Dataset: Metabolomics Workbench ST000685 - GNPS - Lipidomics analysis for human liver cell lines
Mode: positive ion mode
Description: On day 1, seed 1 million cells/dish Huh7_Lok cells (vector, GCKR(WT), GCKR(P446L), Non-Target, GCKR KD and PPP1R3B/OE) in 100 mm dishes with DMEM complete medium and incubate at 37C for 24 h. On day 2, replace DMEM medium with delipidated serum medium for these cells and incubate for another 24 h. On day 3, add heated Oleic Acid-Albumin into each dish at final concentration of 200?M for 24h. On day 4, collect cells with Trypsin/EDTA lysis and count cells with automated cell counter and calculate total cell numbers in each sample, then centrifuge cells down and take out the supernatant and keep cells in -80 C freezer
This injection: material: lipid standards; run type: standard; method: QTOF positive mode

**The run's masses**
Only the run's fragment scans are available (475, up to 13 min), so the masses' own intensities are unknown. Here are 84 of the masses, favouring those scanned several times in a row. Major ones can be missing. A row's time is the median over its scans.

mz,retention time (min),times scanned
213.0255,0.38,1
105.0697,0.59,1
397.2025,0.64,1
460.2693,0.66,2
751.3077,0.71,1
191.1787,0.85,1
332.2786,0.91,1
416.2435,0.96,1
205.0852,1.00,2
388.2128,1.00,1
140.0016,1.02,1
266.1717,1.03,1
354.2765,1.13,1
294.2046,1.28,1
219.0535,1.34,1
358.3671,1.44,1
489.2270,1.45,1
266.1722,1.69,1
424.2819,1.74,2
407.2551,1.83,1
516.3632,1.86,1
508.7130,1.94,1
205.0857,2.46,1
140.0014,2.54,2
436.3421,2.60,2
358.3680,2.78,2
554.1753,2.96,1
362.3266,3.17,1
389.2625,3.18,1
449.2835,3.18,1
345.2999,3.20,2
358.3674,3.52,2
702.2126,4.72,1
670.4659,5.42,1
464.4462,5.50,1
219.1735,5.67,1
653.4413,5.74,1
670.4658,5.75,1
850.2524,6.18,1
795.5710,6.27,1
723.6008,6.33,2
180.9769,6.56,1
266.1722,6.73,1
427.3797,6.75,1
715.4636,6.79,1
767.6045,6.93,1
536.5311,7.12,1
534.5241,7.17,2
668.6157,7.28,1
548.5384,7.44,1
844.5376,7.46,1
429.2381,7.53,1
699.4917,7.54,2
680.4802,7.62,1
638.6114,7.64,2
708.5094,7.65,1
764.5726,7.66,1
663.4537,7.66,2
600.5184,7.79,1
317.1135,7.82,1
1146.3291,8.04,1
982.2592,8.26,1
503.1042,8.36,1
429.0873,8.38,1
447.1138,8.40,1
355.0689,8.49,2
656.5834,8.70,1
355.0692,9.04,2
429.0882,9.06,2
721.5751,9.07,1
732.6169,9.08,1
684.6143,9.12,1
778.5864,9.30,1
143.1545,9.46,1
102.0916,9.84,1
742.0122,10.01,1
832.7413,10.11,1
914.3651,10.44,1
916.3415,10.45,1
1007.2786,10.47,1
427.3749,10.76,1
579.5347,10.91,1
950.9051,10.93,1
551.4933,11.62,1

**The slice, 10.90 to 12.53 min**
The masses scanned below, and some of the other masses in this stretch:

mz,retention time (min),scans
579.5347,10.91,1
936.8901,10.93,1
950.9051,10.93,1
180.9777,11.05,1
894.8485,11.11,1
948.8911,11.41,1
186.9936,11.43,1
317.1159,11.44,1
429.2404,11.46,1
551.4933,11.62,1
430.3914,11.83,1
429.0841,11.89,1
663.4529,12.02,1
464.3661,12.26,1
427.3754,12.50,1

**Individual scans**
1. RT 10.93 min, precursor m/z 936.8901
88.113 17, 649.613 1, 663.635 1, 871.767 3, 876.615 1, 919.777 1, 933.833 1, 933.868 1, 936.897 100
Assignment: Ion formula probably C59H118NO6+. A better scan would help confirm this. (p = 0.81).
Peak formulas, by exact mass: 649.613 C42H81O4+; 936.897 C59H118NO6+ (precursor)

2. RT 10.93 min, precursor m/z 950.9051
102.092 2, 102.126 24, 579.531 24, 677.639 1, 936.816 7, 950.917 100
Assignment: Ion formula probably C60H120NO6+. A better scan would help confirm this. (p = 0.74).
Peak formulas, by exact mass: 579.531 C37H71O4+; 677.639 C44H85O4+; 950.917 C60H120NO6+ (precursor)

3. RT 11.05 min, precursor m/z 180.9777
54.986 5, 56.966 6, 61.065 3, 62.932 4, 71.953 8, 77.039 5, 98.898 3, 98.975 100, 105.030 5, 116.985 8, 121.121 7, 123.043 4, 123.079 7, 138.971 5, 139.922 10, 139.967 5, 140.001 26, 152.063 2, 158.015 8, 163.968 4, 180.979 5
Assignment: Reads as inorganic or metal-containing ion. (p = 0.80)

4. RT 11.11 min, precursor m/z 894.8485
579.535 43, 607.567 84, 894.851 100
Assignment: Likely formula C56H108O6 ([M+NH4]+, ion C56H112NO6+). (p = 0.91). Likely class: Glycerolipids. A better scan would help confirm this.
Peak formulas, by exact mass: 579.535 C37H71O4+; 607.567 C39H75O4+; 894.851 C56H112NO6+ (precursor)

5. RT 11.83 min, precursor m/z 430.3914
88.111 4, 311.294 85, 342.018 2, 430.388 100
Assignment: Tentative formulas, best first: C25H52NO4+ 0.59. If C25H52NO4+: peaks explained: 311.294 C20H39O2+, 88.111 C5H14N+. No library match.

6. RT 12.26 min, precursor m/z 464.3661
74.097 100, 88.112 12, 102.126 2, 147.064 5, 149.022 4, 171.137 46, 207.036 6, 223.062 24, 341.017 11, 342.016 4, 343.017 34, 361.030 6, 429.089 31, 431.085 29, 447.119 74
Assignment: Fragments with one fitting formula: 88.112 C5H14N+, 74.097 C4H12N+. No confident formula. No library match.

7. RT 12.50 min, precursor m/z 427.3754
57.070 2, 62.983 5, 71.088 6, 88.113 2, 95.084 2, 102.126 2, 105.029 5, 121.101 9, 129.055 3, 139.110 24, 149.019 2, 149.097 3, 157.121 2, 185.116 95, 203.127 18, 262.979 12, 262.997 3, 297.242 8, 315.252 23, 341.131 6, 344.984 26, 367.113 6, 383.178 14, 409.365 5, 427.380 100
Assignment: Likely formula C26H50O4 ([M+H]+, ion C26H51O4+). (p = 0.78). Likely class: Fatty Acyls.
Peak formulas, by exact mass: 121.101 C9H13+; 139.110 C9H15O+; 185.116 C10H17O3+; 203.127 C10H19O4+; 297.242 C18H33O3+ (loss of C8H18O); 315.252 C18H35O4+ (loss of C8H16); 409.365 C26H49O3+ (loss of H2O); 427.380 C26H51O4+ (precursor)

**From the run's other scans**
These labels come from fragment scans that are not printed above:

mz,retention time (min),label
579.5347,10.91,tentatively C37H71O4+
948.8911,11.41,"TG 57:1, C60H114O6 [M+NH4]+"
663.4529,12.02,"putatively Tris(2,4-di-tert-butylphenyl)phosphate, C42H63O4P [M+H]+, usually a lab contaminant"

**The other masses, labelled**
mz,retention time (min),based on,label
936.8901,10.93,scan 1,tentatively C59H118NO6+
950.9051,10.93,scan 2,tentatively C60H120NO6+
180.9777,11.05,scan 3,probably an inorganic or metal-containing ion
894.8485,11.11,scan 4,probably C56H108O6 [M+NH4]+
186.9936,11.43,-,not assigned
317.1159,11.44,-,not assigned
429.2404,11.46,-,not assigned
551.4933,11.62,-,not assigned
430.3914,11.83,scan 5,not assigned
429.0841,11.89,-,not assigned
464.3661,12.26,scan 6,not assigned
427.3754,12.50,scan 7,probably C26H50O4 [M+H]+